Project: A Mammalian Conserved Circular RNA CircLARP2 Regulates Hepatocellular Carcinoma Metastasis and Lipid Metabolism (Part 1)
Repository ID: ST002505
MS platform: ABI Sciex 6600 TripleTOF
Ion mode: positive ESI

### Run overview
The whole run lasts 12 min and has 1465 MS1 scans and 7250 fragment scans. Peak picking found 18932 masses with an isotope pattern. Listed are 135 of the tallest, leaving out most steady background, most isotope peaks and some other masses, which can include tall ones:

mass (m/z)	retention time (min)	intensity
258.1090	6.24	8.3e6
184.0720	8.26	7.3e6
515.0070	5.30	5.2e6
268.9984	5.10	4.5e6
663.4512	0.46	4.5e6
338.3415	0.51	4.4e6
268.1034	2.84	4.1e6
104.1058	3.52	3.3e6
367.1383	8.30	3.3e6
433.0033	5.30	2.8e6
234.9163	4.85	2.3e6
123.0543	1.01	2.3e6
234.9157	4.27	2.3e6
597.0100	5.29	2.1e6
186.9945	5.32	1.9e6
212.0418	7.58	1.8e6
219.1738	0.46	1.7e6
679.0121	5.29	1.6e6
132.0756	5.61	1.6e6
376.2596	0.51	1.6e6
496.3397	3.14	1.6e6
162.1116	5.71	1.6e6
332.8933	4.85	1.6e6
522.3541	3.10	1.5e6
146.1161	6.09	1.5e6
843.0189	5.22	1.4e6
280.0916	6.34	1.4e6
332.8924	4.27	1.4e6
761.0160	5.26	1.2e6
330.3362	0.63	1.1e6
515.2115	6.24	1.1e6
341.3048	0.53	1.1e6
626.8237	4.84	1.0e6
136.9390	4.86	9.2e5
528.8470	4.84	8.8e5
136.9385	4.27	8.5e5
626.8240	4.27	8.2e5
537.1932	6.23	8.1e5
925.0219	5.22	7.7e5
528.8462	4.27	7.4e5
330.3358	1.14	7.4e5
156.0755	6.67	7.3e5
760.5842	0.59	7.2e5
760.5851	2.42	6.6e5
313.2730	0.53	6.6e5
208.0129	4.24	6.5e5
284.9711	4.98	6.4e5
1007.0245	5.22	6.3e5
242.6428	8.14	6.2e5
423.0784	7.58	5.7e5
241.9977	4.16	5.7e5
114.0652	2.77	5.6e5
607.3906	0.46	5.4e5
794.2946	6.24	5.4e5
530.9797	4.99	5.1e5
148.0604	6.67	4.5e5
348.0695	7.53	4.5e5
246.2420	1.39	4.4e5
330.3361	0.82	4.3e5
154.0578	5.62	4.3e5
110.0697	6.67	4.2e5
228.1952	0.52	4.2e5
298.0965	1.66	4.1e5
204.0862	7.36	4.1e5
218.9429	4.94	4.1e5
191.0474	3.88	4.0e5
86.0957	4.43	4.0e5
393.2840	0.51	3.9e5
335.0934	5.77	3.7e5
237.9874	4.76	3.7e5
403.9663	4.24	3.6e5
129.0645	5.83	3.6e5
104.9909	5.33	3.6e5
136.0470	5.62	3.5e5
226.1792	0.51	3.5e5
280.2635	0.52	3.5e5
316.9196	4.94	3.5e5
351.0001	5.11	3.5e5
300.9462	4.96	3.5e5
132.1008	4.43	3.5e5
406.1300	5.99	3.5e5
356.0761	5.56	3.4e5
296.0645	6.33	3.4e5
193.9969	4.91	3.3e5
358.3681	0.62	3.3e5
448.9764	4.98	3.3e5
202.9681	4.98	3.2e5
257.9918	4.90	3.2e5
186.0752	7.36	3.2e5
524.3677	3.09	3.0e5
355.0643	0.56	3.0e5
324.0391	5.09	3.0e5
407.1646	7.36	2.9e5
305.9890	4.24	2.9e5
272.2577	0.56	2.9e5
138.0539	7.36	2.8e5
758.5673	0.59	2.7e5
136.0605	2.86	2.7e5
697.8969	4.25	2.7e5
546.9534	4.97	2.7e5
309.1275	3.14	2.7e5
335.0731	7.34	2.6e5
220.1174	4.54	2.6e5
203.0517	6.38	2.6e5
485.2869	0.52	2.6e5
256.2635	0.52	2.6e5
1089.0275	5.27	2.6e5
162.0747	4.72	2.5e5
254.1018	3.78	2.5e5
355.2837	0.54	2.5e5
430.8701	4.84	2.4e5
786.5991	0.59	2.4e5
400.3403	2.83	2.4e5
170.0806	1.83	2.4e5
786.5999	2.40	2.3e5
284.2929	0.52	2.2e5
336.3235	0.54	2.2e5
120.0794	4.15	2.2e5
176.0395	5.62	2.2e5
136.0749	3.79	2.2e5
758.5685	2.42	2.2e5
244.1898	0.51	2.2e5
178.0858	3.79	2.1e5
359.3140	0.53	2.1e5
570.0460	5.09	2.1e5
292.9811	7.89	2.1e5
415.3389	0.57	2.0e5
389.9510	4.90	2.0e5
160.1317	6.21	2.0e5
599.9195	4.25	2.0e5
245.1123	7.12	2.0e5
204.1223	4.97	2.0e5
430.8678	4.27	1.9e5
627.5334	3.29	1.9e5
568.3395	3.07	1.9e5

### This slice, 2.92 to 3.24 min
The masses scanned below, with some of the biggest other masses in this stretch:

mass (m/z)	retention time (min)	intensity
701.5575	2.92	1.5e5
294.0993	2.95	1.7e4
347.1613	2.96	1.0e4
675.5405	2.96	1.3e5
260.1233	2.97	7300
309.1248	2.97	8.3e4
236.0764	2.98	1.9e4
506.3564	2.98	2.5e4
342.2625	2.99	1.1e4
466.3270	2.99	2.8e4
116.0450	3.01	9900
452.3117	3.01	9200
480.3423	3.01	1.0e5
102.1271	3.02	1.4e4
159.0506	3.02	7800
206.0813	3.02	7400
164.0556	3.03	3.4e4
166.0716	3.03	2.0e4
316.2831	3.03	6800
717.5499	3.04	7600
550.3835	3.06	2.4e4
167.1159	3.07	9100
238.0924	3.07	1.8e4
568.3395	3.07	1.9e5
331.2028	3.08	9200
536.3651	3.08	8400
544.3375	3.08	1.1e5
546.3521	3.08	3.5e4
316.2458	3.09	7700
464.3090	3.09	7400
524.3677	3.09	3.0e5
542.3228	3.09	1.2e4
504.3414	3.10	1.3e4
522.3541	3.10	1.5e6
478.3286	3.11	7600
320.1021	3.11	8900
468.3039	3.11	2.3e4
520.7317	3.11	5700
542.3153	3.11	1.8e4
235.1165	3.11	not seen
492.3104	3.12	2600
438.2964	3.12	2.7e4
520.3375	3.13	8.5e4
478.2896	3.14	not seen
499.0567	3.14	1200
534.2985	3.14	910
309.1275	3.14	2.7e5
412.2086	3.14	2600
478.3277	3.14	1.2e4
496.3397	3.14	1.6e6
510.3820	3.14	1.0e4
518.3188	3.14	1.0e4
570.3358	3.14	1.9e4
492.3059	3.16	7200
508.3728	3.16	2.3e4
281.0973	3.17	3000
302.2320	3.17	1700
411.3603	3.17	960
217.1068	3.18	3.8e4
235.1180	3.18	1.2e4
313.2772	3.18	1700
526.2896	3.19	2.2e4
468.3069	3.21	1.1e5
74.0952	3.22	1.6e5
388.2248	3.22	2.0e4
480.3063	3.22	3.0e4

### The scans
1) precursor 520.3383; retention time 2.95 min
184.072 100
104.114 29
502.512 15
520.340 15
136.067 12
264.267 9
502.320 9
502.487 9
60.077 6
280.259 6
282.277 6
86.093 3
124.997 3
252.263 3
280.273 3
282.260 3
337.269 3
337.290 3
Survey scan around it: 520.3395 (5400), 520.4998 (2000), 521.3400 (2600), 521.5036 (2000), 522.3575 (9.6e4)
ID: Ion C26H51NO7P+, likely [M+H]+ of C26H50NO7P; structure open. Confidence 0.76.
Peak formulas, by exact mass:
  520.340 = C26H51NO7P+ (precursor)
  282.277 = C18H36NO+
  264.267 = C18H34N+
  184.072 = C5H15NO4P+

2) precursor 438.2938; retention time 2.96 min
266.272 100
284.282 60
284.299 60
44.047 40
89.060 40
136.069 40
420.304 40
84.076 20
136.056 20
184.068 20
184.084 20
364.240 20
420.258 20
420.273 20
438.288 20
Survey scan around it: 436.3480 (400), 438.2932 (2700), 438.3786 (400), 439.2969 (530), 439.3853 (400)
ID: Ion formula C21H45NO6P+; adduct and structure open. This scan alone may not settle the call.

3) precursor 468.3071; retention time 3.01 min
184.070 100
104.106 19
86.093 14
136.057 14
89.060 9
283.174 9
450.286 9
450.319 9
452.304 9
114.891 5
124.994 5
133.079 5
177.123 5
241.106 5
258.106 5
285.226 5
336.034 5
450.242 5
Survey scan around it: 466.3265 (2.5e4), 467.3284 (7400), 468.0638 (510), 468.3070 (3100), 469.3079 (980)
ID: Ion formula C22H47NO7P+; adduct and structure open.

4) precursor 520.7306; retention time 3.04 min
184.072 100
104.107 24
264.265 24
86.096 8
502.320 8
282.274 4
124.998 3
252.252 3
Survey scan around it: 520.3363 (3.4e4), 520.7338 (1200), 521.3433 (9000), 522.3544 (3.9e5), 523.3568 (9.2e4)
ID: By mass alone: 104.107 C5H14NO+, 86.096 C5H12N+. Often a marker: 104.107 (choline); isomers are possible. No confident formula. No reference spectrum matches. The spectrum may be mixed.

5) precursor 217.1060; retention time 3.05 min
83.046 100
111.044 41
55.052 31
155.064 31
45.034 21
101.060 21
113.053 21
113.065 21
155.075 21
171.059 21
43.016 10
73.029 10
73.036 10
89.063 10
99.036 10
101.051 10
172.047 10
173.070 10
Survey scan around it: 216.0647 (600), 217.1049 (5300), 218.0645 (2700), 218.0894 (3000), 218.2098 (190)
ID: Best ion formula, uncertain: C10H17O5+. This scan alone may not settle the call. Much of the strong signal is not assigned to this ion.

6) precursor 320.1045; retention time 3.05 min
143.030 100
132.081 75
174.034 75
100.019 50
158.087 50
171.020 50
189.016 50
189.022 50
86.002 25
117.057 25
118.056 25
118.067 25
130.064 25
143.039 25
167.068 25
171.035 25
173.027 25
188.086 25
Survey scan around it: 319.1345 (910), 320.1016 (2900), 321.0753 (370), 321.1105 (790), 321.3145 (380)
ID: Ion C15H18N3O3S+, likely [M+H]+ of C15H17N3O3S; structure open. This scan alone may not settle the call. Confidence 0.80.
Peak formulas, by exact mass:
  173.027 = C7H9O3S+
  132.081 = C9H10N+
  130.064 = C9H8N+
Candidates for C15H17N3O3S [M+H]+, with the chance of each:
  0.18 O=C(O)CNC(=O)C1CSC(Cc2c[nH]c3ccccc23)N1 (in silico)
  0.82 not listed

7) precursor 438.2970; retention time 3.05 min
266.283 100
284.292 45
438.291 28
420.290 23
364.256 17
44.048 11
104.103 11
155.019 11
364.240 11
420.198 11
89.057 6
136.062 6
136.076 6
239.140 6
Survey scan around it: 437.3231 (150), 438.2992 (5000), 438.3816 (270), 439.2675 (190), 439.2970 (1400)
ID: Probably LPE O-16:1, C21H44NO6P, as [M+H]+. Confidence 0.90.
Peak formulas, by exact mass:
  420.290 = C21H43NO5P+
  284.292 = C18H38NO+
  266.283 = C18H36N+
  239.140 = C10H24O4P+
  136.076 = C8H10NO+

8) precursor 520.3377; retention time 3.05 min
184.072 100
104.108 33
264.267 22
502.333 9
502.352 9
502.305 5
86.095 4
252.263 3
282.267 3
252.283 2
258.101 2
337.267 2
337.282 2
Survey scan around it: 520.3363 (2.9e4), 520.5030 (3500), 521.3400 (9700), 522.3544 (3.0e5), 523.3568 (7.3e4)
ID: Ion C26H51NO7P+, likely [M+H]+ of C26H50NO7P; structure open. Confidence 0.83. Class: Glycerophospholipids.
Peak formulas, by exact mass:
  502.333 = C26H49NO6P+
  264.267 = C18H34N+
  184.072 = C5H15NO4P+

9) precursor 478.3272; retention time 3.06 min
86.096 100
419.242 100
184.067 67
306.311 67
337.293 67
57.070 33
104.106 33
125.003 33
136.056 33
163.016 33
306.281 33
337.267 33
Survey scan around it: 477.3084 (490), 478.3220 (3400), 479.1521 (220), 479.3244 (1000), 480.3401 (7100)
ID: Ion formula C24H49NO6P+; adduct and structure open. This scan alone may not settle the call.

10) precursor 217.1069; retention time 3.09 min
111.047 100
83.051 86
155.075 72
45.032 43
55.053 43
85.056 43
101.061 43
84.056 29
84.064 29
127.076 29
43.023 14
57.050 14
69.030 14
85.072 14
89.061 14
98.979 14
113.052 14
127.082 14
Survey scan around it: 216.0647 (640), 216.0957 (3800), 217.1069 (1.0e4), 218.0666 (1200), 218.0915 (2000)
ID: Best ion formula, uncertain: C10H17O5+. This scan alone may not settle the call. Much of the strong signal is not assigned to this ion.

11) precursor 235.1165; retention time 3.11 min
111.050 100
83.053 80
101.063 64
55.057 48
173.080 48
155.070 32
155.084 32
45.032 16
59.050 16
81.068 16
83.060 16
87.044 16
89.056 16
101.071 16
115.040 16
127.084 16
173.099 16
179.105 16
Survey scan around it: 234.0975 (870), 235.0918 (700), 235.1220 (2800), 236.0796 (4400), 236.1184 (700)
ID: Ion formula C10H19O6+; adduct and structure open. This scan alone may not settle the call. Much of the strong signal is not assigned to this ion.

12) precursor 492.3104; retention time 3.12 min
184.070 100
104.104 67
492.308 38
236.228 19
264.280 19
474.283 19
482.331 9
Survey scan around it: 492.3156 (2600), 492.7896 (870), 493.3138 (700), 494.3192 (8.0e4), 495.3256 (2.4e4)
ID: Best ion formula, uncertain: C24H47NO7P+. This scan alone may not settle the call.

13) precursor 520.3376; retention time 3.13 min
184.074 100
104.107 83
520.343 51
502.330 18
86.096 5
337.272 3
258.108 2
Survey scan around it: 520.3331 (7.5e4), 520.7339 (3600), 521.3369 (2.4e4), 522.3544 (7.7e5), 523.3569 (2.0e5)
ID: LPC 18:2, C26H50NO7P, [M+H]+; lysophosphatidylcholine by its class-specific fragments.
Peak formulas, by exact mass:
  520.343 = C26H51NO7P+ (precursor)
  502.330 = C26H49NO6P+
  104.107 = C5H14NO+
  86.096 = C5H12N+

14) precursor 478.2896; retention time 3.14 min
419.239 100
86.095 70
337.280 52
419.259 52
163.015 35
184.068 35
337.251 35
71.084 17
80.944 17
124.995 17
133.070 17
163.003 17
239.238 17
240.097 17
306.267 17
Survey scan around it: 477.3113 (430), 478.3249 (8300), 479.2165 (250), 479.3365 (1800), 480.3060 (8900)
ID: Best ion formula, uncertain: C23H45NO7P+.

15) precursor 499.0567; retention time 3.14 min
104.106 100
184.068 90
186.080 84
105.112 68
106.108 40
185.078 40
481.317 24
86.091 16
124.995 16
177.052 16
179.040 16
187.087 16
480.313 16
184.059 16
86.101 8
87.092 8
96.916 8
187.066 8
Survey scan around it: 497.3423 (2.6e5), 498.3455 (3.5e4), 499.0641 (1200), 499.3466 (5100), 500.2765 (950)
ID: By mass alone: 104.106 C5H14NO+, 87.092 C4H11N2+. Often a marker: 104.106 (choline); isomers are possible. No confident formula. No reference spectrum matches.

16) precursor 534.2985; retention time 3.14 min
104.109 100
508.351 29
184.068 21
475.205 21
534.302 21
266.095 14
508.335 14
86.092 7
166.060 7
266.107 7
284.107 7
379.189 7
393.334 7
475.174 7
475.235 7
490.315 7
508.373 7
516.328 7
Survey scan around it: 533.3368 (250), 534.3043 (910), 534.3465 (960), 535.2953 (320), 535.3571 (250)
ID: Best ion formula, uncertain: C24H50KNO7P+. This ion alone may not settle the call. Much of the strong signal is not assigned to this ion.

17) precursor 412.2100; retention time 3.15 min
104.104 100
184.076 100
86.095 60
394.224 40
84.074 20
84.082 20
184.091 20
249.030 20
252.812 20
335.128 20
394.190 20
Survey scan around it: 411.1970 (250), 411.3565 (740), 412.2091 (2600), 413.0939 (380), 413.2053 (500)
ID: Ion formula C17H35NO8P+; adduct and structure open. This scan alone may not settle the call. Much of the strong signal is not assigned to this ion.

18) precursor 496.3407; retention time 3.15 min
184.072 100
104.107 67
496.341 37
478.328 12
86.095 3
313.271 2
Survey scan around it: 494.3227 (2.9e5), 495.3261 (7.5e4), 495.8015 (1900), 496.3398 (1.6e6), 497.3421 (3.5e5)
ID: LPC 16:0, C24H50NO7P, [M+H]+; lysophosphatidylcholine by its class-specific fragments. The spectrum gives chain length, not branching or attachment site.
Peak formulas, by exact mass:
  496.341 = C24H51NO7P+ (precursor)
  478.328 = C24H49NO6P+
  184.072 = C5H15NO4P+
  104.107 = C5H14NO+

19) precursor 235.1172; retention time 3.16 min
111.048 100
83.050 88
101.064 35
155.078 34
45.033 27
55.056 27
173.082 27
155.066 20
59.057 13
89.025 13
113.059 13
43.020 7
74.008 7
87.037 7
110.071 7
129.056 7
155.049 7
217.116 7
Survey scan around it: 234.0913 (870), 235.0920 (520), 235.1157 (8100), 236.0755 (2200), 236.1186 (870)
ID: Ion formula C10H19O6+; adduct and structure open. This scan alone may not settle the call. Much of the strong signal is not assigned to this ion.

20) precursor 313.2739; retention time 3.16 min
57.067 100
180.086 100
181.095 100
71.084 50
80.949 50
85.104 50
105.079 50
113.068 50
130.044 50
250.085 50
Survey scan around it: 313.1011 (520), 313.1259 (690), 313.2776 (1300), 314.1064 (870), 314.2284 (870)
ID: Best ion formula, uncertain: C19H37O3+. This scan alone may not settle the call. Much of the strong signal is not assigned to this ion.

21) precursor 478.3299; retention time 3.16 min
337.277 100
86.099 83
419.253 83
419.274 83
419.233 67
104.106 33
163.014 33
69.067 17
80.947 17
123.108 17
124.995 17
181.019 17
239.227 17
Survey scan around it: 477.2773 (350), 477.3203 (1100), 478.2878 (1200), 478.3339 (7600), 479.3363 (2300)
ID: Best ion formula, uncertain: C24H49NO6P+. This scan alone may not settle the call.

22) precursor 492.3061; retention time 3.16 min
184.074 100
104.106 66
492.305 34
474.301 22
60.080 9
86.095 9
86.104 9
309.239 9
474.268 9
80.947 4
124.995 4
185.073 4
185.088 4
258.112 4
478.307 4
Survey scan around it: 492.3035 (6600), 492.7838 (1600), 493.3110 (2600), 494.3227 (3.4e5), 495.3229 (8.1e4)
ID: LPC 16:2, C24H46NO7P, [M+H]+; lysophosphatidylcholine by its class-specific fragments.
Peak formulas, by exact mass:
  492.305 = C24H47NO7P+ (precursor)
  474.301 = C24H45NO6P+
  309.239 = C19H33O3+
  258.112 = C15H16NO3+
  104.106 = C5H14NO+
  60.080 = C3H10N+

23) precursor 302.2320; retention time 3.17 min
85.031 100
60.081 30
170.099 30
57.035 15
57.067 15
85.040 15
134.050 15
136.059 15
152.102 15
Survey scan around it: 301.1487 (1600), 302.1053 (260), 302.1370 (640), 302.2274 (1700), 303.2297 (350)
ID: Best ion formula, uncertain: C16H32NO4+. Much of the strong signal is not assigned to this ion.

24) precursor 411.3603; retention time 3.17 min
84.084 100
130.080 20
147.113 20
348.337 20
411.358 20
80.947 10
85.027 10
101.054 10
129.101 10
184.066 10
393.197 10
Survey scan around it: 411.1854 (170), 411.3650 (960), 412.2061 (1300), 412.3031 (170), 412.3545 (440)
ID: Best ion formula, uncertain: C24H47N2O3+. This scan alone may not settle the call. Much of the strong signal is not assigned to this ion.

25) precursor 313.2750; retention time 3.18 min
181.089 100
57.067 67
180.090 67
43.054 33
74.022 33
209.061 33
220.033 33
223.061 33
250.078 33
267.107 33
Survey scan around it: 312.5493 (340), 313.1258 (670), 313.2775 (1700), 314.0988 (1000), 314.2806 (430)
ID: Best ion formula, uncertain: C19H37O3+. This scan alone may not settle the call. Much of the strong signal is not assigned to this ion.

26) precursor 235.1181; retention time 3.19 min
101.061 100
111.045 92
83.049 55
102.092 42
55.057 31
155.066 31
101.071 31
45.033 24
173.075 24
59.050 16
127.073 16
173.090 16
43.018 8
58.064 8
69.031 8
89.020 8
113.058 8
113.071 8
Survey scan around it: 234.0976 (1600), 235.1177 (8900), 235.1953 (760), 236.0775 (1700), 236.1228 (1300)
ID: Ion formula C10H19O6+; adduct and structure open. This scan alone may not settle the call. Much of the strong signal is not assigned to this ion.

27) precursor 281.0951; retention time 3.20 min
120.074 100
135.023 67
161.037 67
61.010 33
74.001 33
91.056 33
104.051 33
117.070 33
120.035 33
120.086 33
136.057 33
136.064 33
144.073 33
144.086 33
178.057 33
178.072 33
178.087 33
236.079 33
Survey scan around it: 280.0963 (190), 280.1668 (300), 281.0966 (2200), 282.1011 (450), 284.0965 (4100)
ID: Ion formula C21H13O+; adduct and structure open. May be an in-source fragment. Much of the strong signal is not assigned to this ion.

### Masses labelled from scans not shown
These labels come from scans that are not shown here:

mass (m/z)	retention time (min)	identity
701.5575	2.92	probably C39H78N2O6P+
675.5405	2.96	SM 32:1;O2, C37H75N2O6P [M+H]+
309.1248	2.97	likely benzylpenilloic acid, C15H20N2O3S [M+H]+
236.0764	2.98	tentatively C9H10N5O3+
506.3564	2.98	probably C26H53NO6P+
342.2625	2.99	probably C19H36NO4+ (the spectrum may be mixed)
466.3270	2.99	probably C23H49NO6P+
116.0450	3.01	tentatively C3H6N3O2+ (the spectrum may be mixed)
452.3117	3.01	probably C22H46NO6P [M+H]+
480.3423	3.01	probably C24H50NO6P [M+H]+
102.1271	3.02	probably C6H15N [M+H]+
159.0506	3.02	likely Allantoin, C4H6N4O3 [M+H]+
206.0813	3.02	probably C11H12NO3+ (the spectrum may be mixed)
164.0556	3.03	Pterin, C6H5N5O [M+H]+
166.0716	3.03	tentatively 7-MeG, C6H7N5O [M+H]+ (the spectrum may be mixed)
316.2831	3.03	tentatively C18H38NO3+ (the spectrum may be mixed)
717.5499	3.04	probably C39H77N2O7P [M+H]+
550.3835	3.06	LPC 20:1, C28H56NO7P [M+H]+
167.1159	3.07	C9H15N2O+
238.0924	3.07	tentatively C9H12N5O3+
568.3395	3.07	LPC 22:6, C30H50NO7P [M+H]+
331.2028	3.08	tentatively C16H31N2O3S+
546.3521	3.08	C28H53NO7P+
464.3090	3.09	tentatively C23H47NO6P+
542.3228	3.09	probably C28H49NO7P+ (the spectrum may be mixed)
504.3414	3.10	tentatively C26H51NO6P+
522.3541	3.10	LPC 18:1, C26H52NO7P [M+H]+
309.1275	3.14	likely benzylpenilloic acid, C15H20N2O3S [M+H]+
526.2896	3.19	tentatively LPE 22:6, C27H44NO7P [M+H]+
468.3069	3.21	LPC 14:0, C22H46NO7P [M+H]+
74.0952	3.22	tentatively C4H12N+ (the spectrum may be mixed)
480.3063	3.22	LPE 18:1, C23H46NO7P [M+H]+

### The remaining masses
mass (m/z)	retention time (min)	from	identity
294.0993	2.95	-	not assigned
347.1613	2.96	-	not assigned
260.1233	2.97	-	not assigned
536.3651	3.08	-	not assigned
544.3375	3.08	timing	probably [M+Na]+ of the molecule that gives 522.3541 (LPC 18:1)
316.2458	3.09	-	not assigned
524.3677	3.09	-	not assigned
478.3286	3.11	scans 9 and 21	probably C24H49NO6P+
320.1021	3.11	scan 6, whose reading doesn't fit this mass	not assigned
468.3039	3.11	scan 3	probably C22H47NO7P+
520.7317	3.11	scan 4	not assigned
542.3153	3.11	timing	probably [M+Na]+ of the molecule that gives 520.3375 (LPC 18:2)
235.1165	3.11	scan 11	probably C10H19O6+ (the spectrum may be mixed) (not in the survey scan, so doubtful)
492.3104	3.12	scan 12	tentatively C24H47NO7P+
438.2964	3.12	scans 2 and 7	likely LPE O-16:1, C21H44NO6P [M+H]+
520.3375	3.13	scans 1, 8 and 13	LPC 18:2, C26H50NO7P [M+H]+
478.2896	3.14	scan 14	tentatively C23H45NO7P+ (not in the survey scan, so doubtful)
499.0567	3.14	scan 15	not assigned
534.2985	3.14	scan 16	tentatively C24H50KNO7P+ (the spectrum may be mixed)
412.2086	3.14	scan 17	probably C17H35NO8P+ (the spectrum may be mixed)
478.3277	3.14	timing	probably [M+H-H2O]+ of the molecule that gives 496.3397 (LPC 16:0)
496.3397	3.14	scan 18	LPC 16:0, C24H50NO7P [M+H]+
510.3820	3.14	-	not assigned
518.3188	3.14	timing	probably [M+Na]+ of the molecule that gives 496.3397 (LPC 16:0)
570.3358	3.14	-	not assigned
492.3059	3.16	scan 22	LPC 16:2, C24H46NO7P [M+H]+
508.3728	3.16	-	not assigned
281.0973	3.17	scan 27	probably C21H13O+ (the spectrum may be mixed)
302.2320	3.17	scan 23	tentatively C16H32NO4+ (the spectrum may be mixed)
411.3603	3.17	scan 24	tentatively C24H47N2O3+ (the spectrum may be mixed)
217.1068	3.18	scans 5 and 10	tentatively C10H17O5+ (the spectrum may be mixed)
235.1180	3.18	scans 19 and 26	probably C10H19O6+ (the spectrum may be mixed)
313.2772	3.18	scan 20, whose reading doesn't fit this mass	not assigned
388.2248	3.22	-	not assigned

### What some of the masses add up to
- At 3.10 min, 2 masses probably come from one molecule, LPC 18:1 (C26H52NO7P): 522.3541 [M+H]+ and 544.3375 [M+Na]+.
- At 3.13 min, 2 masses probably come from one molecule, LPC 18:2 (C26H50NO7P): 520.3375 [M+H]+ and 542.3153 [M+Na]+.
- At 3.14 min, 3 masses probably come from one molecule, LPC 16:0 (C24H50NO7P): 496.3397 [M+H]+, 518.3188 [M+Na]+ and 478.3277 [M+H-H2O]+.